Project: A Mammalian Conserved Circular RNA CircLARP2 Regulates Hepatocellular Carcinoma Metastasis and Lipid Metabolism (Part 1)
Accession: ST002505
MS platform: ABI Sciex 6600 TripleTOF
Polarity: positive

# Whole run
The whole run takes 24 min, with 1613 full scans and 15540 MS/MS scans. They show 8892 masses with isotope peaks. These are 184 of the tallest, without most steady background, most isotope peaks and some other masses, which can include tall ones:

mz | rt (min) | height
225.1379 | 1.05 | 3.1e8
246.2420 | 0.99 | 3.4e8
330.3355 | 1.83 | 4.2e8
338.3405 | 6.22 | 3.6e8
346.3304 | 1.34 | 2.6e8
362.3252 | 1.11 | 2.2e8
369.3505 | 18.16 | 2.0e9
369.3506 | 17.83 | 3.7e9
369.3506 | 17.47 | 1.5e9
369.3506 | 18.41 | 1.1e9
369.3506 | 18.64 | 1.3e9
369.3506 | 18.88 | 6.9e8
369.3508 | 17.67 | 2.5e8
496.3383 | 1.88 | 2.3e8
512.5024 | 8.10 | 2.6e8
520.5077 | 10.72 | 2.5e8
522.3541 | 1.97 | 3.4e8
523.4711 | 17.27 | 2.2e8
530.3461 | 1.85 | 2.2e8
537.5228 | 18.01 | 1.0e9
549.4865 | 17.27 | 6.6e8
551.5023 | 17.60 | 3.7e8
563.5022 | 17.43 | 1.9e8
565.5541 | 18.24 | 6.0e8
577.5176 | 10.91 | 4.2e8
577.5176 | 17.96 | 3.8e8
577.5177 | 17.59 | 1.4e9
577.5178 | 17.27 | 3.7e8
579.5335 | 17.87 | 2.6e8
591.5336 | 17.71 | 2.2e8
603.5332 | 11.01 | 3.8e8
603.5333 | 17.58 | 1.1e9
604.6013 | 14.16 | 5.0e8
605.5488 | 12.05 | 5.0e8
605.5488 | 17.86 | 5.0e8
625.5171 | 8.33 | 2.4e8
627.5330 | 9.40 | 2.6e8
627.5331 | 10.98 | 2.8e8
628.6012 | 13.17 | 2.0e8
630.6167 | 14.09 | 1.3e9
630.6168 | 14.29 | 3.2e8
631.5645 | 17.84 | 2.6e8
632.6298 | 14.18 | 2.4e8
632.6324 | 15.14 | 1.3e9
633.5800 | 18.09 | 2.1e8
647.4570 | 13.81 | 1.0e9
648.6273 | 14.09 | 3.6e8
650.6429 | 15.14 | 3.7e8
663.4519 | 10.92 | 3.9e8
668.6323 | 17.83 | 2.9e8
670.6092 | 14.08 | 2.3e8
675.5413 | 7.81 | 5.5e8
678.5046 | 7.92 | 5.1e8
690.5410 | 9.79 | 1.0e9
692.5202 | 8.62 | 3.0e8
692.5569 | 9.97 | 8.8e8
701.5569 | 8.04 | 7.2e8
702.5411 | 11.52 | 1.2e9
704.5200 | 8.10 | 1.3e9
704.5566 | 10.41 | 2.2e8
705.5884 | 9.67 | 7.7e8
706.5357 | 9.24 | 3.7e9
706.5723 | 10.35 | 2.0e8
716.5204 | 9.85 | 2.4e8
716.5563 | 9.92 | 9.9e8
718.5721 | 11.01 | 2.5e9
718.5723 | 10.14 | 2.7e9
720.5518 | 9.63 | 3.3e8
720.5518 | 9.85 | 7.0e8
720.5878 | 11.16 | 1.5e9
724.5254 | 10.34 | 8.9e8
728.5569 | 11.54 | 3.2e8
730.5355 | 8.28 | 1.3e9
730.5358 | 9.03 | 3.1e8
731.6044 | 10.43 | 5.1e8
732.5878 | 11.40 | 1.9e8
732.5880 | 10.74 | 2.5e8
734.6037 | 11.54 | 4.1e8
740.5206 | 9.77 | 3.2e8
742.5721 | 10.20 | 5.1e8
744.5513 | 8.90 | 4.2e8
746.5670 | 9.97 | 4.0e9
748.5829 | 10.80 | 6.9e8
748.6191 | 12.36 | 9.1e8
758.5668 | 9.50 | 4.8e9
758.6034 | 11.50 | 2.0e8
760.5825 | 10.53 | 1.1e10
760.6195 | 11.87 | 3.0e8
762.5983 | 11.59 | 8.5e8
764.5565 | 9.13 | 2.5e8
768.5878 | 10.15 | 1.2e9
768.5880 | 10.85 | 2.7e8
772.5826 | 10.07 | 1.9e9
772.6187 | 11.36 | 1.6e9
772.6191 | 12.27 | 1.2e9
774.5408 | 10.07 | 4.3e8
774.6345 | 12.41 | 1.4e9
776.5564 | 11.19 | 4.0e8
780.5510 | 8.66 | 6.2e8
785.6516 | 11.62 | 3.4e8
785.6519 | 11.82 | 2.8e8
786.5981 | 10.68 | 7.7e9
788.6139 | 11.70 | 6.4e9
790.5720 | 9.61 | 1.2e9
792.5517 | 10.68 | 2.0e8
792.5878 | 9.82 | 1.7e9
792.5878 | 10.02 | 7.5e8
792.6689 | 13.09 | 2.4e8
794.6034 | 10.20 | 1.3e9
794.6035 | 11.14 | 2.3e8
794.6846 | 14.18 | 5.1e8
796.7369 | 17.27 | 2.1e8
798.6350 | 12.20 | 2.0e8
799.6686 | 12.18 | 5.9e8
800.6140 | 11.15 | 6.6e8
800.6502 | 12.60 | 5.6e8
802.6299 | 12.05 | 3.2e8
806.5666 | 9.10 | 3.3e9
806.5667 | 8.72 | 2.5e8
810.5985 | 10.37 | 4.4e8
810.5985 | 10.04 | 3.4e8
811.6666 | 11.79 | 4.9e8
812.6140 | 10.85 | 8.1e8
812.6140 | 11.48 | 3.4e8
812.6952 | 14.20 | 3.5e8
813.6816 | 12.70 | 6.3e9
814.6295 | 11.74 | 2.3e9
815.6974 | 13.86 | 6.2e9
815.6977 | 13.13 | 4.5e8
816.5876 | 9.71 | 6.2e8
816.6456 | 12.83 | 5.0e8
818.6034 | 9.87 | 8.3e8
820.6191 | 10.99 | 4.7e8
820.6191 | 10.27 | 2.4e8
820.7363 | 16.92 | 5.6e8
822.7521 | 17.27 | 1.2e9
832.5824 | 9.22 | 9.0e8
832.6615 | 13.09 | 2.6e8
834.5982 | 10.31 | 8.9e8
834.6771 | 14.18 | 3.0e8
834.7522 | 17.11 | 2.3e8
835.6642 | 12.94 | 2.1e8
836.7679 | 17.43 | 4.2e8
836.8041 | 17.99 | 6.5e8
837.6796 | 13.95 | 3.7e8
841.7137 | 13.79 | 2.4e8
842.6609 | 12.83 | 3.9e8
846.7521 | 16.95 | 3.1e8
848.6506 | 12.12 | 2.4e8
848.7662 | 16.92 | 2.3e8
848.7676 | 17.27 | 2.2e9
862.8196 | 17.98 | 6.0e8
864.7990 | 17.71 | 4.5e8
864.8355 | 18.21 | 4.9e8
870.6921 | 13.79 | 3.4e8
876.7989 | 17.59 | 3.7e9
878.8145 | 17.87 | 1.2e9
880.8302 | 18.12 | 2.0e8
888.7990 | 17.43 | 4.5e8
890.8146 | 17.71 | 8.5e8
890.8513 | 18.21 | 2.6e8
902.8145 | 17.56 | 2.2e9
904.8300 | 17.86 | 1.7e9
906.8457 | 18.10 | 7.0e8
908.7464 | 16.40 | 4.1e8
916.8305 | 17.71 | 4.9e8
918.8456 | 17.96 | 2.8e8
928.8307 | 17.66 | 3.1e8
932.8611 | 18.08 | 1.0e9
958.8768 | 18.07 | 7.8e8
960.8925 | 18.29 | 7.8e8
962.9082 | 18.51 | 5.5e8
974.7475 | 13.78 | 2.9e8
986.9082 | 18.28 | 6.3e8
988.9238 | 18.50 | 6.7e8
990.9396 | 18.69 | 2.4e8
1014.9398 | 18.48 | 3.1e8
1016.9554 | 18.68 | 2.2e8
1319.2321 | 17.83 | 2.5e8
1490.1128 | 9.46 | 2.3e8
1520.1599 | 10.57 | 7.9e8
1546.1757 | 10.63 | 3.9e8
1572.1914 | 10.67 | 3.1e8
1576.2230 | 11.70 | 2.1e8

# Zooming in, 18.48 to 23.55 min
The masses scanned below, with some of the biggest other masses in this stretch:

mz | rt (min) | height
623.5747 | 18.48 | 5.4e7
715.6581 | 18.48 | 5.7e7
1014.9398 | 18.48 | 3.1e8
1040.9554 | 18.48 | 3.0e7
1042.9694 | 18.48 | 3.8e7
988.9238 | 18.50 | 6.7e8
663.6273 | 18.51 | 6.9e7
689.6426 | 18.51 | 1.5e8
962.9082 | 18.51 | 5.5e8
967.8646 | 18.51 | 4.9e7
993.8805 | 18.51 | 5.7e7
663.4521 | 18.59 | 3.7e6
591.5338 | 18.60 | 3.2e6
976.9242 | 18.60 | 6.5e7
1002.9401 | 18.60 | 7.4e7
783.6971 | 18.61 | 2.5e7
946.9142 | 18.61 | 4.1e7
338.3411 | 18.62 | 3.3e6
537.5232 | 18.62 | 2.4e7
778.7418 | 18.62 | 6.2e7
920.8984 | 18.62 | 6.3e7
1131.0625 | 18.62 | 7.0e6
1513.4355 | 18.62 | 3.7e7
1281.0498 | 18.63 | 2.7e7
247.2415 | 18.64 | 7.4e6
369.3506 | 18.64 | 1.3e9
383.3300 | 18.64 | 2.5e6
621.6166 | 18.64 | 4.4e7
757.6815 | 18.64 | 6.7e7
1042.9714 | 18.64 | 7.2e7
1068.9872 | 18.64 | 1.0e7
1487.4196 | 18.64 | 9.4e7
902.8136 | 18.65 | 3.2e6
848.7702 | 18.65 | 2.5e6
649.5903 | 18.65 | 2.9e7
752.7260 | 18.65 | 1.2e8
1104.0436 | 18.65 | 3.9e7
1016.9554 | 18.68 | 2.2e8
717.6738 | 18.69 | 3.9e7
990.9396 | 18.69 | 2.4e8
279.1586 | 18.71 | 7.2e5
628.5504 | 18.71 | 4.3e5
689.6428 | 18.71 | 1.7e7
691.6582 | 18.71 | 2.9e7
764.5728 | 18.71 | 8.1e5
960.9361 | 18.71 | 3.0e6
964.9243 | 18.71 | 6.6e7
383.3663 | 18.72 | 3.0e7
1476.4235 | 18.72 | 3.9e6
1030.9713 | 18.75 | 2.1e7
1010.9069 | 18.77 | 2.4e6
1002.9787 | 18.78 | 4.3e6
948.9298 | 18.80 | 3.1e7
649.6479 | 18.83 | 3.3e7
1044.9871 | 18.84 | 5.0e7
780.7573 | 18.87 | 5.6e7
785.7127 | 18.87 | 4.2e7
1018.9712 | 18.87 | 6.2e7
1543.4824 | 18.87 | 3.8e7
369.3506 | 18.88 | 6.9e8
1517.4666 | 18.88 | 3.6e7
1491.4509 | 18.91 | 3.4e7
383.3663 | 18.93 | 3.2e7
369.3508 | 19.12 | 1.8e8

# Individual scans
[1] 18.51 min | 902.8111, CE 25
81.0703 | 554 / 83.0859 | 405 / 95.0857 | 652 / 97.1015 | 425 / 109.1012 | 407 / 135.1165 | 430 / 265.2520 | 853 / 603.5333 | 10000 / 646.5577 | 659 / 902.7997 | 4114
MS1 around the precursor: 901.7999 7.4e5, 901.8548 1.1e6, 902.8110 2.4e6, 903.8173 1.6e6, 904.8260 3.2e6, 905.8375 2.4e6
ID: triacylglycerol; TG 54:3; C57H104O6; [M+NH4]+.
Peak assignments: 603.5333: C39H71O4+ | 265.2520: C18H33O+ | 135.1165: C10H15+ | 109.1012: C8H13+ | 97.1015: C7H13+ | 95.0857: C7H11+ | 83.0859: C6H11+ | 81.0703: C6H9+

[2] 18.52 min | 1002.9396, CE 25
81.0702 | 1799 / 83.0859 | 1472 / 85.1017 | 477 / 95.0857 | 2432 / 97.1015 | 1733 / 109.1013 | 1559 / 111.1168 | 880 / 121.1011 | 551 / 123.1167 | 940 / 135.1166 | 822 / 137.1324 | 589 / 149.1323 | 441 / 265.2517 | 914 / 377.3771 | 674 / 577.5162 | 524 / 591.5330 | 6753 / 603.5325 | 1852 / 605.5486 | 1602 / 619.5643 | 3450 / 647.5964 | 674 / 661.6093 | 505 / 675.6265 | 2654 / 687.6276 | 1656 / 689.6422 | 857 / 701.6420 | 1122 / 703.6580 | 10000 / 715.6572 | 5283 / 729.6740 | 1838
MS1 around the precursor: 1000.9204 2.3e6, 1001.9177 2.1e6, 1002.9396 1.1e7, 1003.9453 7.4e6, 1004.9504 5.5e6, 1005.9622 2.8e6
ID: Level 3: TG 61:2 | C64H120O6 | [M+NH4]+.
Peak assignments: 729.6740: C48H89O4+ | 703.6580: C46H87O4+ | 687.6276: C45H83O4+ | 647.5964: C42H79O4+ | 619.5643: C40H75O4+ | 605.5486: C39H73O4+ | 591.5330: C38H71O4+ | 377.3771: C26H49O+ | 149.1323: C11H17+ | 137.1324: C10H17+ | 135.1166: C10H15+ | 123.1167: C9H15+ | 121.1011: C9H13+ | 111.1168: C8H15+ | 109.1013: C8H13+ | 97.1015: C7H13+ | 95.0857: C7H11+ | 85.1017: C6H13+ | 83.0859: C6H11+ | 81.0702: C6H9+

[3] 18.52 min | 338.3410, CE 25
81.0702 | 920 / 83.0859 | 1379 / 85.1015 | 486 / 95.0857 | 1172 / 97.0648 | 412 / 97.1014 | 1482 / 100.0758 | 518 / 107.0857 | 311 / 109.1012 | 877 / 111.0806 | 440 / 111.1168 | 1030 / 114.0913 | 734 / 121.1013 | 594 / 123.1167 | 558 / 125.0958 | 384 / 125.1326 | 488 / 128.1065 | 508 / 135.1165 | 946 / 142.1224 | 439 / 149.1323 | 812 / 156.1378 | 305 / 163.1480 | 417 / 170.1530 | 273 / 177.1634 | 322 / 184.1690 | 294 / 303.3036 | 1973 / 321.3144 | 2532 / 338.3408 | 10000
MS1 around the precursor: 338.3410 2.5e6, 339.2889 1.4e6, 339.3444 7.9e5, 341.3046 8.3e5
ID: C22H44NO+; most likely C22H43NO as [M+H]+. No structure assigned. Estimated probability 0.99. Likely class: Fatty Acyls.
Peak assignments: 338.3408: precursor | 321.3144: C22H41O+ loss of NH3 | 184.1690: C11H22NO+ | 177.1634: C13H21+ | 163.1480: C12H19+ | 156.1378: C9H18NO+ | 149.1323: C11H17+ | 142.1224: C8H16NO+ | 135.1165: C10H15+ | 128.1065: C7H14NO+ | 125.1326: C9H17+ | 125.0958: C8H13O+ | 123.1167: C9H15+ | 121.1013: C9H13+ | 114.0913: C6H12NO+ | 111.1168: C8H15+ | 111.0806: C7H11O+ | 109.1012: C8H13+ | 107.0857: C8H11+ | 100.0758: C5H10NO+ | 97.1014: C7H13+ | 97.0648: C6H9O+ | 95.0857: C7H11+ | 85.1015: C6H13+ | 83.0859: C6H11+ | 81.0702: C6H9+

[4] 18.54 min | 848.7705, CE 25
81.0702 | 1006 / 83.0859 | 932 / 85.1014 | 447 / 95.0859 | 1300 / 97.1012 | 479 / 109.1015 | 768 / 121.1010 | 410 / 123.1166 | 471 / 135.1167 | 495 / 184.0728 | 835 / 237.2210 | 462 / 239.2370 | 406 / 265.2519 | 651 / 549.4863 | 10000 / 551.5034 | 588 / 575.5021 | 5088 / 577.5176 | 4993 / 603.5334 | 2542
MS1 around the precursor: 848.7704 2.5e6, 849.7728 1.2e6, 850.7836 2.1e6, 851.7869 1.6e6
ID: Lipid: TG 50:2 (C53H98O6, [M+NH4]+).
Peak assignments: 603.5334: C39H71O4+ | 577.5176: C37H69O4+ | 575.5021: C37H67O4+ | 551.5034: C35H67O4+ | 549.4863: C35H65O4+ | 265.2519: C18H33O+ | 239.2370: C16H31O+ | 237.2210: C16H29O+ | 135.1167: C10H15+ | 123.1166: C9H15+ | 121.1010: C9H13+ | 109.1015: C8H13+ | 97.1012: C7H13+ | 95.0859: C7H11+ | 85.1014: C6H13+ | 83.0859: C6H11+ | 81.0702: C6H9+

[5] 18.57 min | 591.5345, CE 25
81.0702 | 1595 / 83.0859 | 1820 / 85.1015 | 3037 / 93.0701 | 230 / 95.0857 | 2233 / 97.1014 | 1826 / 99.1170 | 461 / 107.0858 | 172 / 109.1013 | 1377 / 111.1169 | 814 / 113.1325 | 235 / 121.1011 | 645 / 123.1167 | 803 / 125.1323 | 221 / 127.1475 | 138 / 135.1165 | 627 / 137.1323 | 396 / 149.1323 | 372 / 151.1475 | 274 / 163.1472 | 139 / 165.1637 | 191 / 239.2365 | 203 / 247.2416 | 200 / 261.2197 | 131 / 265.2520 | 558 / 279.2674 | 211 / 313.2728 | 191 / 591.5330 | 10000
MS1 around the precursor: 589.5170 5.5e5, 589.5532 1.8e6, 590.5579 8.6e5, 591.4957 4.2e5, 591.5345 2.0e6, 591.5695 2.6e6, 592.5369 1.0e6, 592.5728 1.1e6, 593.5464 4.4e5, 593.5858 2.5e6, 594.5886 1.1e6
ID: C38H71O4+; most likely C38H72O5 as [M+H-H2O]+. No structure assigned. Estimated probability 0.92. Likely class: Glycerolipids.
Peak assignments: 591.5330: precursor | 313.2728: C19H37O3+ | 279.2674: C19H35O+ | 265.2520: C18H33O+ | 247.2416: C18H31+ | 239.2365: C16H31O+ | 165.1637: C12H21+ | 163.1472: C12H19+ | 151.1475: C11H19+ | 149.1323: C11H17+ | 137.1323: C10H17+ | 135.1165: C10H15+ | 127.1475: C9H19+ | 125.1323: C9H17+ | 123.1167: C9H15+ | 121.1011: C9H13+ | 113.1325: C8H17+ | 111.1169: C8H15+ | 109.1013: C8H13+ | 107.0858: C8H11+ | 99.1170: C7H15+ | 97.1014: C7H13+ | 95.0857: C7H11+ | 93.0701: C7H9+ | 85.1015: C6H13+ | 83.0859: C6H11+ | 81.0702: C6H9+

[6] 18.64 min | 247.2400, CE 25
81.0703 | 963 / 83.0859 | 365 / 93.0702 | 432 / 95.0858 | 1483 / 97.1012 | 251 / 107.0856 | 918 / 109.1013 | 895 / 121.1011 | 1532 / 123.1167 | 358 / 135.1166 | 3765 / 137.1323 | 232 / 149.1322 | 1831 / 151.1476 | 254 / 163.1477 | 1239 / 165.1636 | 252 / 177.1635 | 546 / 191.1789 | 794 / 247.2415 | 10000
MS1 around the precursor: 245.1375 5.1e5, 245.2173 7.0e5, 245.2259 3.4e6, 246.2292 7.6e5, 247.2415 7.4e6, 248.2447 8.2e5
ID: Precursor loses C4H8 to 191.1789. Low-mass fragments fit 165.1636 C12H21+, 163.1477 C12H19+, 149.1322 C11H17+, 137.1323 C10H17+, 135.1166 C10H15+, 123.1167 C9H15+, 121.1011 C9H13+, 97.1012 C7H13+, 83.0859 C6H11+.

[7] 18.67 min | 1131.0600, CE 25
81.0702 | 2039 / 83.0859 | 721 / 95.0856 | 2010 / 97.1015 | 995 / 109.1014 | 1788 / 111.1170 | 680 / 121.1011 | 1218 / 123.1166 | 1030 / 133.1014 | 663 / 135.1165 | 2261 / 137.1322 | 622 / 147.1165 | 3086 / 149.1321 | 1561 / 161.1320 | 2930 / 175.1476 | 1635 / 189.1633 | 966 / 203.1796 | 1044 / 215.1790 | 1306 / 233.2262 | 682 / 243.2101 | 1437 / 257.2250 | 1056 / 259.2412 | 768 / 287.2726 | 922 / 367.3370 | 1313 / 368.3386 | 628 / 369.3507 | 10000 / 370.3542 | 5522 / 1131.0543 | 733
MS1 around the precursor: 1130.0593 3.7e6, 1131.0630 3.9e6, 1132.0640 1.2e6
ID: Low-mass fragments fit 161.1320 C12H17+, 149.1321 C11H17+, 147.1165 C11H15+, 137.1322 C10H17+, 135.1165 C10H15+, 133.1014 C10H13+, 123.1166 C9H15+, 121.1011 C9H13+, 111.1170 C8H15+, 109.1014 C8H13+, 97.1015 C7H13+, 95.0856 C7H11+, 83.0859 C6H11+, 81.0702 C6H9+.

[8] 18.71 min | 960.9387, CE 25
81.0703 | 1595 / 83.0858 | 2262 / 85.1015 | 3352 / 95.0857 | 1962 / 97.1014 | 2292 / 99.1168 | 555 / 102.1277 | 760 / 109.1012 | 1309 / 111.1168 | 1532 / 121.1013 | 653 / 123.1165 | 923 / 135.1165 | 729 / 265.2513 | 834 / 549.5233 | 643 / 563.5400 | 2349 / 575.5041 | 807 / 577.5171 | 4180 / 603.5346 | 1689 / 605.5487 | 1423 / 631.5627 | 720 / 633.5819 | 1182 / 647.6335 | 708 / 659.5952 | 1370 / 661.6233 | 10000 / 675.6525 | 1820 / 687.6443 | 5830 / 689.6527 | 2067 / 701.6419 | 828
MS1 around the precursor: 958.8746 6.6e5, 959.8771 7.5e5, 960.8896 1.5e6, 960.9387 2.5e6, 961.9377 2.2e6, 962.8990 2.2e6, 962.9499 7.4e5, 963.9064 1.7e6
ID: Low-mass fragments fit 135.1165 C10H15+, 123.1165 C9H15+, 121.1013 C9H13+, 111.1168 C8H15+, 109.1012 C8H13+, 102.1277 C6H16N+, 99.1168 C7H15+, 97.1014 C7H13+, 95.0857 C7H11+, 85.1015 C6H13+, 83.0858 C6H11+, 81.0703 C6H9+.

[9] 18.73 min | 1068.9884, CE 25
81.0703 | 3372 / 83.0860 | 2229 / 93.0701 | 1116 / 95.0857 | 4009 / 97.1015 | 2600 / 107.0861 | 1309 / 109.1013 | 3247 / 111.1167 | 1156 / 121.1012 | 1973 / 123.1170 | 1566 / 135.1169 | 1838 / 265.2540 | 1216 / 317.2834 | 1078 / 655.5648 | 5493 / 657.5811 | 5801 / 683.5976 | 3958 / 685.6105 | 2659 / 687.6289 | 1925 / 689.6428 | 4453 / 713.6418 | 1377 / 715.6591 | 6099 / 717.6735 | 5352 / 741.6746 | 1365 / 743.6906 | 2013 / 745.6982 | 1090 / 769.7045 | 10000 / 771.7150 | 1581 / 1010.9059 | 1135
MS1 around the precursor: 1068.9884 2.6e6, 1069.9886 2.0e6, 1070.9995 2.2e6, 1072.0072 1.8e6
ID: Ion formula C69H130NO6+; adduct and structure open. Estimated probability 0.96. Likely class: Glycerolipids.
Peak assignments: 743.6906: C49H91O4+ | 741.6746: C49H89O4+ | 717.6735: C47H89O4+ | 715.6591: C47H87O4+ | 689.6428: C45H85O4+ | 687.6289: C45H83O4+ | 683.5976: C45H79O4+ | 657.5811: C43H77O4+ | 655.5648: C43H75O4+ | 317.2834: C22H37O+ | 135.1169: C10H15+ | 123.1170: C9H15+ | 121.1012: C9H13+ | 111.1167: C8H15+ | 109.1013: C8H13+ | 107.0861: C8H11+ | 97.1015: C7H13+ | 95.0857: C7H11+ | 93.0701: C7H9+ | 83.0860: C6H11+ | 81.0703: C6H9+

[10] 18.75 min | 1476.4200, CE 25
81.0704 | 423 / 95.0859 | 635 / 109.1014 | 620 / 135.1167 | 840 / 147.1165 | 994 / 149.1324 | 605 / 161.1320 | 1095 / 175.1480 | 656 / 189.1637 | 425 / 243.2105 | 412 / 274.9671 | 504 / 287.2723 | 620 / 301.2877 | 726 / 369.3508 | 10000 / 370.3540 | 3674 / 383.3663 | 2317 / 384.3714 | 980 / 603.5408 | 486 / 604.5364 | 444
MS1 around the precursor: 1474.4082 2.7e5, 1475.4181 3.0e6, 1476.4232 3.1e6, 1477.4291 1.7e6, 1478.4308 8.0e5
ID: Low-mass fragments fit 161.1320 C12H17+, 149.1324 C11H17+, 147.1165 C11H15+, 135.1167 C10H15+, 109.1014 C8H13+, 95.0859 C7H11+.

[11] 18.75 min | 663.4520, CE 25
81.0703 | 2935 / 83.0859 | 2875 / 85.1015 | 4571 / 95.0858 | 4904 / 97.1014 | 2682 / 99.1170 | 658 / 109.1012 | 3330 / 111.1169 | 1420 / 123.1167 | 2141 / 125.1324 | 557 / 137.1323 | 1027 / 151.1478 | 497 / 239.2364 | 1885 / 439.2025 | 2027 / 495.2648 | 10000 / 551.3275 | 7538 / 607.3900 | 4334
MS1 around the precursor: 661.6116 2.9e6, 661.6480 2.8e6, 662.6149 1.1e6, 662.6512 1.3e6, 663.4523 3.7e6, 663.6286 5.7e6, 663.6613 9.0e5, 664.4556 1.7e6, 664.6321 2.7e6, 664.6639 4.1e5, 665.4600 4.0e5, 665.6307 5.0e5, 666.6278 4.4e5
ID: Tentative composition C42H64O4P+. This spectrum alone may not be enough to confirm it. Estimated probability 0.83. The spectrum may be mixed.
Peak assignments: 607.3900: C38H56O4P+ loss of C4H8 | 551.3275: C34H48O4P+ | 495.2648: C30H40O4P+ | 439.2025: C26H32O4P+ | 239.2364: C16H31O+ | 151.1478: C11H19+ | 137.1323: C10H17+ | 125.1324: C9H17+ | 123.1167: C9H15+ | 111.1169: C8H15+ | 109.1012: C8H13+ | 99.1170: C7H15+ | 97.1014: C7H13+ | 95.0858: C7H11+ | 85.1015: C6H13+ | 83.0859: C6H11+ | 81.0703: C6H9+

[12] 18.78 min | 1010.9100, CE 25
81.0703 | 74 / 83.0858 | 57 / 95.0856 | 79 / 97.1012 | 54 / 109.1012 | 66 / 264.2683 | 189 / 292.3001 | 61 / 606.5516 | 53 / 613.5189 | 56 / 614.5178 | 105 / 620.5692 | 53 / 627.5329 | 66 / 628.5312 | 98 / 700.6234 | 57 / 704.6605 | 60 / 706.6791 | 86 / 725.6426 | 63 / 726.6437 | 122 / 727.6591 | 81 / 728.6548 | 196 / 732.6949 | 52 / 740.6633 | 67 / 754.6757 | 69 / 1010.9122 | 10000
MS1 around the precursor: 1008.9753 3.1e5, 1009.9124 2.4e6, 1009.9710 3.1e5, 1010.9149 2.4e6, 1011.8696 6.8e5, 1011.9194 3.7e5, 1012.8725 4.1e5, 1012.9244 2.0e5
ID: Tentative composition C65H120NO6+. Estimated probability 0.71.
Peak assignments: 1010.9122: precursor | 728.6548: C47H86NO4+ | 727.6591: C48H87O4+ | 725.6426: C48H85O4+ | 700.6234: C45H82NO4+ | 628.5312: C40H70NO4+ | 627.5329: C41H71O4+ | 613.5189: C40H69O4+ | 292.3001: C20H38N+ | 264.2683: C18H34N+ | 109.1012: C8H13+ | 97.1012: C7H13+ | 95.0856: C7H11+ | 83.0858: C6H11+ | 81.0703: C6H9+

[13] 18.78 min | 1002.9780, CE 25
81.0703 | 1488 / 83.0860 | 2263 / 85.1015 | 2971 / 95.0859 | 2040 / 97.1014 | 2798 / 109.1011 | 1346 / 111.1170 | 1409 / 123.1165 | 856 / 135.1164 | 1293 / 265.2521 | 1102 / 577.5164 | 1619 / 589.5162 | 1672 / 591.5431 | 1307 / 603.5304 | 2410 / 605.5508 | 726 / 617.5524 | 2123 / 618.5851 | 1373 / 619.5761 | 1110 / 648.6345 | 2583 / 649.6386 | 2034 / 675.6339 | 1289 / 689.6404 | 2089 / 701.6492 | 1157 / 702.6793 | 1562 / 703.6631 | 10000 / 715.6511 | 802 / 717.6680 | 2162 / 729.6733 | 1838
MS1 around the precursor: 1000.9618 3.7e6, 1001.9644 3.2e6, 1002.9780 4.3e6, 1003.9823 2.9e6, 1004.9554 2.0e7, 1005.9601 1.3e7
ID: Tentative composition C65H128NO5+. This scan alone may not settle the call.

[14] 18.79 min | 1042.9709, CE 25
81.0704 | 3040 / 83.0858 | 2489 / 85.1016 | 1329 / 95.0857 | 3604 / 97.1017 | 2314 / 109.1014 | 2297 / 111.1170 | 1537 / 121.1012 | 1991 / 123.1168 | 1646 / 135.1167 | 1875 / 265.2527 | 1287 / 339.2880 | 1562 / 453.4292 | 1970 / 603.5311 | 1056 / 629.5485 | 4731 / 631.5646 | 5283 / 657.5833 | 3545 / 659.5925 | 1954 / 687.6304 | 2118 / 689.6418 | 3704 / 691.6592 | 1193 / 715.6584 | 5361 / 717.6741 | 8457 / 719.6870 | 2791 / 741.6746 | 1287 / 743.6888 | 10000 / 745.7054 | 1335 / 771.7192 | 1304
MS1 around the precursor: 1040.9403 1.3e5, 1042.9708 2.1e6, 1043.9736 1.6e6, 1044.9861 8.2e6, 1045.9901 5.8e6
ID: Tentative composition C67H128NO6+. Estimated probability 0.87.
Peak assignments: 745.7054: C49H93O4+ | 741.6746: C49H89O4+ | 717.6741: C47H89O4+ | 715.6584: C47H87O4+ | 691.6592: C45H87O4+ | 687.6304: C45H83O4+ | 657.5833: C43H77O4+ | 631.5646: C41H75O4+ | 629.5485: C41H73O4+ | 453.4292: C29H57O3+ | 265.2527: C18H33O+ | 135.1167: C10H15+ | 123.1168: C9H15+ | 121.1012: C9H13+ | 111.1170: C8H15+ | 109.1014: C8H13+ | 97.1017: C7H13+ | 95.0857: C7H11+ | 85.1016: C6H13+ | 83.0858: C6H11+ | 81.0704: C6H9+

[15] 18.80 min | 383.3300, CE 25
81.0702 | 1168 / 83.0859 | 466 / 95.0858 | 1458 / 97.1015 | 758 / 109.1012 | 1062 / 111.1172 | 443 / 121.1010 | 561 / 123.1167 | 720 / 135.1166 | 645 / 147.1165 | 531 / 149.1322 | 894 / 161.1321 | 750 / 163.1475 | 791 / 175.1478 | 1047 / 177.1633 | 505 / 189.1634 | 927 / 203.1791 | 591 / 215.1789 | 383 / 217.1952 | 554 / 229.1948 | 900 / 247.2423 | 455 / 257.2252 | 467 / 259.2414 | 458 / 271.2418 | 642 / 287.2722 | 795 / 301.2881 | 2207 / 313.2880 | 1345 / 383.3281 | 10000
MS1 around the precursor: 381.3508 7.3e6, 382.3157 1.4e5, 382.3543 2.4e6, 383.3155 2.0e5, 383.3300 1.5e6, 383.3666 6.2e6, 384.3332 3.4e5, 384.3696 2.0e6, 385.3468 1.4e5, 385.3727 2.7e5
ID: Low-mass fragments fit 161.1321 C12H17+, 149.1322 C11H17+, 147.1165 C11H15+, 135.1166 C10H15+, 123.1167 C9H15+, 121.1010 C9H13+, 111.1172 C8H15+, 109.1012 C8H13+, 97.1015 C7H13+, 95.0858 C7H11+, 83.0859 C6H11+, 81.0702 C6H9+. The spectrum may be mixed.

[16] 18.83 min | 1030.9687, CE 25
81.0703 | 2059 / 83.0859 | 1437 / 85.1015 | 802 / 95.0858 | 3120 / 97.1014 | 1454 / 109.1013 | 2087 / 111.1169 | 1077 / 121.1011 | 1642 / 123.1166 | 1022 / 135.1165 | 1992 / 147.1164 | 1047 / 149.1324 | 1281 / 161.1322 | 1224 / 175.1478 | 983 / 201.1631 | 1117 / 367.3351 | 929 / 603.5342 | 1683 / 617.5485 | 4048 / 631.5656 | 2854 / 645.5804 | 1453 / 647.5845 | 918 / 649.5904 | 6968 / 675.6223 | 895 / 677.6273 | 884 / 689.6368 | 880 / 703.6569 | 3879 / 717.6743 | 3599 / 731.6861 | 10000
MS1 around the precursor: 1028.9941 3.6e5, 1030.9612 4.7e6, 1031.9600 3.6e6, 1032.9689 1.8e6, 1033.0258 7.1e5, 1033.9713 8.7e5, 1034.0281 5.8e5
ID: Ion formula C66H128NO6+; adduct and structure open. Estimated probability 0.99. Likely class: Glycerolipids.
Peak assignments: 717.6743: C47H89O4+ | 645.5804: C42H77O4+ | 631.5656: C41H75O4+ | 603.5342: C39H71O4+ | 367.3351: C27H43+ | 201.1631: C15H21+ | 175.1478: C13H19+ | 161.1322: C12H17+ | 149.1324: C11H17+ | 147.1164: C11H15+ | 135.1165: C10H15+ | 123.1166: C9H15+ | 121.1011: C9H13+ | 111.1169: C8H15+ | 109.1013: C8H13+ | 97.1014: C7H13+ | 95.0858: C7H11+ | 85.1015: C6H13+ | 83.0859: C6H11+ | 81.0703: C6H9+

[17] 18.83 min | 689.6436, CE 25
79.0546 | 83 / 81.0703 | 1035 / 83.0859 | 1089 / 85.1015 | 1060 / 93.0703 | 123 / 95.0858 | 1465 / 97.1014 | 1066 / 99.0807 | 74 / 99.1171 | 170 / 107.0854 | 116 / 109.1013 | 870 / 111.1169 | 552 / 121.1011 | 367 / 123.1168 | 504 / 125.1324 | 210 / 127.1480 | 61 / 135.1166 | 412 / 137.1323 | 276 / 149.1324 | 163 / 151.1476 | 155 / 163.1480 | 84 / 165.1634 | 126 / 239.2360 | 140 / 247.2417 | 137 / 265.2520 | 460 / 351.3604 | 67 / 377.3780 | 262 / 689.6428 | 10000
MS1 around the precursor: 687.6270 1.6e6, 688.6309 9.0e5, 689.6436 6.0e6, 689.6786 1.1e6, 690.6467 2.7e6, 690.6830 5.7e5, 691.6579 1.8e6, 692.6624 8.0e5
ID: C45H85O4+; most likely C45H86O5 as [M+H-H2O]+. No structure assigned. Estimated probability 0.88.
Peak assignments: 689.6428: precursor | 377.3780: C26H49O+ | 265.2520: C18H33O+ | 247.2417: C18H31+ | 165.1634: C12H21+ | 163.1480: C12H19+ | 151.1476: C11H19+ | 149.1324: C11H17+ | 137.1323: C10H17+ | 135.1166: C10H15+ | 127.1480: C9H19+ | 125.1324: C9H17+ | 123.1168: C9H15+ | 121.1011: C9H13+ | 111.1169: C8H15+ | 109.1013: C8H13+ | 107.0854: C8H11+ | 99.1171: C7H15+ | 99.0807: C6H11O+ | 97.1014: C7H13+ | 95.0858: C7H11+ | 93.0703: C7H9+ | 85.1015: C6H13+ | 83.0859: C6H11+ | 81.0703: C6H9+ | 79.0546: C6H7+

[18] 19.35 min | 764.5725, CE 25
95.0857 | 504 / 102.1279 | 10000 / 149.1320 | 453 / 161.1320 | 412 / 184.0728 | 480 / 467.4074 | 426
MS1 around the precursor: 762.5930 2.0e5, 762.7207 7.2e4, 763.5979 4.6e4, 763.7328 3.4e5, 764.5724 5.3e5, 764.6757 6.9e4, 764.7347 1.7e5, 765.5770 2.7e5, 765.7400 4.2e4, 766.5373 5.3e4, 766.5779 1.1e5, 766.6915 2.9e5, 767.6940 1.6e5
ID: Low-mass fragments fit 102.1279 C6H16N+, 95.0857 C7H11+.

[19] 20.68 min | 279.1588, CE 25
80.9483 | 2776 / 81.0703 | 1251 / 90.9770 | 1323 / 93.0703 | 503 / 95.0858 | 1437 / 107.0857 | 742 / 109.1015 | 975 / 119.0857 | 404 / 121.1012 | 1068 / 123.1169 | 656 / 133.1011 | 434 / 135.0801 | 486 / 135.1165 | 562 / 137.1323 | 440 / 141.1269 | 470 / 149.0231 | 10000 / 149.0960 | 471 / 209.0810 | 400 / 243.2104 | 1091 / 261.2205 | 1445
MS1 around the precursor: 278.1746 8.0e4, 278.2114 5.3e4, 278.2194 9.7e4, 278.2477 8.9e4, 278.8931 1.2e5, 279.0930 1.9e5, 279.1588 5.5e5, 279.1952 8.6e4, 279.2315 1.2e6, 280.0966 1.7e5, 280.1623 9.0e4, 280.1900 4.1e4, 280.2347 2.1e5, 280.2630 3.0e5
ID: C16H23O4+; most likely C16H22O4 as [M+H]+. No structure assigned. Estimated probability 1.00. Likely class: Benzene and substituted derivatives. The spectrum may be mixed.
Peak assignments: 209.0810: C11H13O4+ loss of C5H10 | 149.0960: C10H13O+ | 149.0231: C8H5O3+ | 141.1269: C9H17O+ | 137.1323: C10H17+ | 135.1165: C10H15+ | 135.0801: C9H11O+ | 133.1011: C10H13+ | 123.1169: C9H15+ | 121.1012: C9H13+ | 119.0857: C9H11+ | 109.1015: C8H13+ | 107.0857: C8H11+ | 95.0858: C7H11+ | 93.0703: C7H9+ | 81.0703: C6H9+
Ranked candidates for C16H22O4 [M+H]+: Dibutyl phthalate, CCCCOC(=O)c1ccccc1C(=O)OCCCC (0.16) | not listed (0.84)

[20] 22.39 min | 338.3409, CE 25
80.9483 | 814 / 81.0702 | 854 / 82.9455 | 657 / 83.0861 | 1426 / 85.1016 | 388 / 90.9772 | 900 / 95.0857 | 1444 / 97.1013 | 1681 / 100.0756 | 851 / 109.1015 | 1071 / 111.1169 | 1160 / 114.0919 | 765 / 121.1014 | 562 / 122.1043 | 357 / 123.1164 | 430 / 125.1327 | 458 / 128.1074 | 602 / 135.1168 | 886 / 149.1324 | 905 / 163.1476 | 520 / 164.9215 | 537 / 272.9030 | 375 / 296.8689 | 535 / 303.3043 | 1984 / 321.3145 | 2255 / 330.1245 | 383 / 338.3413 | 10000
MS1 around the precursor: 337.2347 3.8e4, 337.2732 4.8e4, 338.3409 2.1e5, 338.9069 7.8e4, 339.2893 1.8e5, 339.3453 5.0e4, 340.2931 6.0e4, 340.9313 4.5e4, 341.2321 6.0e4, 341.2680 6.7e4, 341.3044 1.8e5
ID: [M+H]+ of FA 22:1 amide, C22H43NO. Estimated probability 0.94.
Peak assignments: 338.3413: precursor | 321.3145: C22H41O+ loss of NH3 | 303.3043: C22H39+ loss of H2O + NH3 | 163.1476: C12H19+ | 149.1324: C11H17+ | 135.1168: C10H15+ | 128.1074: C7H14NO+ | 125.1327: C9H17+ | 123.1164: C9H15+ | 121.1014: C9H13+ | 114.0919: C6H12NO+ | 111.1169: C8H15+ | 109.1015: C8H13+ | 100.0756: C5H10NO+ | 97.1013: C7H13+ | 95.0857: C7H11+ | 85.1016: C6H13+ | 83.0861: C6H11+ | 81.0702: C6H9+

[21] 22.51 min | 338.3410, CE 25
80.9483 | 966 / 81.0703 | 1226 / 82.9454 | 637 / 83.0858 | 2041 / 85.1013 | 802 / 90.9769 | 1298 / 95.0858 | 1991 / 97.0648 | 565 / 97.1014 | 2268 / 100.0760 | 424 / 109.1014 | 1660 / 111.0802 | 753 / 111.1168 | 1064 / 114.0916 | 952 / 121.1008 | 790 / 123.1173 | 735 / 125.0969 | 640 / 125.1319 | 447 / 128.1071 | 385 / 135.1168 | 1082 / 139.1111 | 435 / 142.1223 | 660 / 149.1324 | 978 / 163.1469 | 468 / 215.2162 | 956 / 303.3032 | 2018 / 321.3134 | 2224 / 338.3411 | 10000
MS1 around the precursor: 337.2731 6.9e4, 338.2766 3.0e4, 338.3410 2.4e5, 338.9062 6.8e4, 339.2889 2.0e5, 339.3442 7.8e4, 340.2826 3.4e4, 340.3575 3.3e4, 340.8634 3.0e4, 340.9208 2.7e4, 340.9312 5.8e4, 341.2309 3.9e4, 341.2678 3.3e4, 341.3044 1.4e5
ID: [M+H]+ of FA 22:1 amide, C22H43NO. Estimated probability 0.93.
Peak assignments: 338.3411: precursor | 149.1324: C11H17+ | 142.1223: C8H16NO+ | 139.1111: C9H15O+ | 135.1168: C10H15+ | 128.1071: C7H14NO+ | 125.1319: C9H17+ | 125.0969: C8H13O+ | 123.1173: C9H15+ | 121.1008: C9H13+ | 114.0916: C6H12NO+ | 111.1168: C8H15+ | 111.0802: C7H11O+ | 109.1014: C8H13+ | 100.0760: C5H10NO+ | 97.1014: C7H13+ | 97.0648: C6H9O+ | 95.0858: C7H11+ | 85.1013: C6H13+ | 83.0858: C6H11+ | 81.0703: C6H9+

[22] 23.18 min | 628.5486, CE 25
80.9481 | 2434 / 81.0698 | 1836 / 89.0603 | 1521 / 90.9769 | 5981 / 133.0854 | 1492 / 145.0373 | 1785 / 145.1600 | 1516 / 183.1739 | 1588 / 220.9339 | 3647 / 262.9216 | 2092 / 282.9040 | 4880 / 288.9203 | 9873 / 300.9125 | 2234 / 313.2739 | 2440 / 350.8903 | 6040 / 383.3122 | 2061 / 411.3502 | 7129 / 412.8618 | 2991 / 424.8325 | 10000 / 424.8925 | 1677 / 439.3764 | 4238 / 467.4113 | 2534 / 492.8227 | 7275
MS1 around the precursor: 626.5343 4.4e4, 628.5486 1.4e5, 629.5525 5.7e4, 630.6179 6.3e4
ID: Ion formula C37H74NO6+; adduct and structure open. Much of the strong signal is not assigned to this ion.

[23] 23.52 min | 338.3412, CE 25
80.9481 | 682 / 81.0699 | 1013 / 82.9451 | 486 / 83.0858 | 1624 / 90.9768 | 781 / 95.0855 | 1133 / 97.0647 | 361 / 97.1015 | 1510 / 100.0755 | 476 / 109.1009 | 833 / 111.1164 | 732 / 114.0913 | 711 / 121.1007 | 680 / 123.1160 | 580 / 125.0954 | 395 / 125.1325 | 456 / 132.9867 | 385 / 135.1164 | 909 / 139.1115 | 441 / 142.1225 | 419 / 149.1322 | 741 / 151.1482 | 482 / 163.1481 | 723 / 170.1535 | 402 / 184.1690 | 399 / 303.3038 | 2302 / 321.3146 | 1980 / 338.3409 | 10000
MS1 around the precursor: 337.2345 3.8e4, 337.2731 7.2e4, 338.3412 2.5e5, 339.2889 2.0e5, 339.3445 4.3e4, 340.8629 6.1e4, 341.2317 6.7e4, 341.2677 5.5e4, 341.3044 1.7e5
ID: C22H44NO+; most likely C22H43NO as [M+H]+. No structure assigned. Estimated probability 0.95.
Peak assignments: 338.3409: precursor | 321.3146: C22H41O+ loss of NH3 | 303.3038: C22H39+ loss of H2O + NH3 | 184.1690: C11H22NO+ | 170.1535: C10H20NO+ | 163.1481: C12H19+ | 151.1482: C11H19+ | 149.1322: C11H17+ | 142.1225: C8H16NO+ | 139.1115: C9H15O+ | 135.1164: C10H15+ | 125.1325: C9H17+ | 125.0954: C8H13O+ | 123.1160: C9H15+ | 121.1007: C9H13+ | 114.0913: C6H12NO+ | 111.1164: C8H15+ | 109.1009: C8H13+ | 100.0755: C5H10NO+ | 97.1015: C7H13+ | 97.0647: C6H9O+ | 95.0855: C7H11+ | 83.0858: C6H11+ | 81.0699: C6H9+

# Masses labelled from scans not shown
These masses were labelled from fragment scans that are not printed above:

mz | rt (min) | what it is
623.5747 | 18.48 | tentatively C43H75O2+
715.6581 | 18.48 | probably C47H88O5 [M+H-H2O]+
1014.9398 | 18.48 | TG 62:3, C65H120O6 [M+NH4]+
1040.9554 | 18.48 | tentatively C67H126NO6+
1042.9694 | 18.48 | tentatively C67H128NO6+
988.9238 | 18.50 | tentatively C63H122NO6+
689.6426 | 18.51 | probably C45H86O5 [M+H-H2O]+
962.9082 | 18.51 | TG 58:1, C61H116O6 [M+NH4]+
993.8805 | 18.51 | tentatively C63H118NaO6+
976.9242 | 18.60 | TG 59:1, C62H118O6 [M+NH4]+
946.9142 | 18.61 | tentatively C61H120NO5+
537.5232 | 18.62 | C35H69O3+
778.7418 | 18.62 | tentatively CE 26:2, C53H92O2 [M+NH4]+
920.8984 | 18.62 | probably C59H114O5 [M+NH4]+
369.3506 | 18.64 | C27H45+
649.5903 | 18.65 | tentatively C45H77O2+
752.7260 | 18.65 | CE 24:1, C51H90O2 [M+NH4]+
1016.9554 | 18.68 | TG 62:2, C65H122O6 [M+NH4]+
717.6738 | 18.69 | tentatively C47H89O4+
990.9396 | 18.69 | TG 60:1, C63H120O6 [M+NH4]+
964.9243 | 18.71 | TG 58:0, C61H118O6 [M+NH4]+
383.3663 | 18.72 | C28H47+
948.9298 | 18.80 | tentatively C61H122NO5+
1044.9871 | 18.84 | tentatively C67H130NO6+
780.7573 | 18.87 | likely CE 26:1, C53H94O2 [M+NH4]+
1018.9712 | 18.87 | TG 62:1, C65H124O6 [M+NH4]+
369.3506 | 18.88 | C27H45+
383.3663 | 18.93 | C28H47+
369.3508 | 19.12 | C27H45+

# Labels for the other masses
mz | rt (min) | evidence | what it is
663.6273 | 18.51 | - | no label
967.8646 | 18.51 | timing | probably [M+Na]+ of the molecule that gives 962.9082 (TG 58:1)
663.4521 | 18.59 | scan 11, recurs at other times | tentatively C42H64O4P+ (the spectrum may be mixed) (perhaps background, or a peak's tail)
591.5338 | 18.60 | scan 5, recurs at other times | probably C38H72O5 [M+H-H2O]+ (perhaps background, or a peak's tail)
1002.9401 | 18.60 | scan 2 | TG 61:2, C64H120O6 [M+NH4]+
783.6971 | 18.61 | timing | probably [M+Na]+ of the molecule that gives 778.7418 (tentatively CE 26:2)
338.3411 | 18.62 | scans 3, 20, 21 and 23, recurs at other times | FA 22:1 amide, C22H43NO [M+H]+, usually a lab contaminant (perhaps background, or a peak's tail)
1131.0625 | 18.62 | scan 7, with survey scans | probably an isotope peak of 1130.0592
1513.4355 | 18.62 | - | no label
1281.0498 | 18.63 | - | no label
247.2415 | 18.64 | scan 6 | no label
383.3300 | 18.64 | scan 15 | no label
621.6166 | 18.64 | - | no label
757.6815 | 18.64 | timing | probably [M+Na]+ of the molecule that gives 752.7260 (CE 24:1)
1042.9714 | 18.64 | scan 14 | tentatively C67H128NO6+
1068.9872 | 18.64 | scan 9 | C69H130NO6+
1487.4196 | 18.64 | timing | probably [2M+NH4]+ of the molecule that gives 752.7260 (CE 24:1)
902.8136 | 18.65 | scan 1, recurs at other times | TG 54:3, C57H104O6 [M+NH4]+ (perhaps background, or a peak's tail)
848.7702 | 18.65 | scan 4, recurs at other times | TG 50:2, C53H98O6 [M+NH4]+ (perhaps background, or a peak's tail)
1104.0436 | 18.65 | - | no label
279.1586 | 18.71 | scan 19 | probably C16H22O4 [M+H]+ (the spectrum may be mixed)
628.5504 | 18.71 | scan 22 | probably C37H74NO6+ (the spectrum may be mixed)
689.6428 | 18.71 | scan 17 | probably C45H86O5 [M+H-H2O]+
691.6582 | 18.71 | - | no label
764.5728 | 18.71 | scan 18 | no label
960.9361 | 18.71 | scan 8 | no label
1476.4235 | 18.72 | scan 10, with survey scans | probably an isotope peak of 1475.4189
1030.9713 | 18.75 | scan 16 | C66H128NO6+
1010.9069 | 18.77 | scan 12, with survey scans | probably an isotope peak of 1009.9029, and not the ion that its scan alone suggests
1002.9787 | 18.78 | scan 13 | tentatively C65H128NO5+
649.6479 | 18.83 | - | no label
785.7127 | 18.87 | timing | probably [M+Na]+ of the molecule that gives 780.7573 (likely CE 26:1)
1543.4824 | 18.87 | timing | probably [2M+NH4]+ of the molecule that gives 780.7573 (likely CE 26:1)
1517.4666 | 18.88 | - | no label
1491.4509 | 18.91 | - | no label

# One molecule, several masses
- At 18.51 min, 2 masses probably come from one molecule, TG 58:1 (C61H116O6): 962.9082 [M+NH4]+ and 967.8646 [M+Na]+.
- At 18.62 min, 2 masses probably come from one molecule, tentatively CE 26:2 (C53H92O2): 778.7418 [M+NH4]+ and 783.6971 [M+Na]+.
- At 18.65 min, 3 masses probably come from one molecule, CE 24:1 (C51H90O2): 752.7260 [M+NH4]+, 757.6815 [M+Na]+ and 1487.4196 [2M+NH4]+.
- At 18.87 min, 3 masses probably come from one molecule, likely CE 26:1 (C53H94O2): 780.7573 [M+NH4]+, 785.7127 [M+Na]+ and 1543.4824 [2M+NH4]+.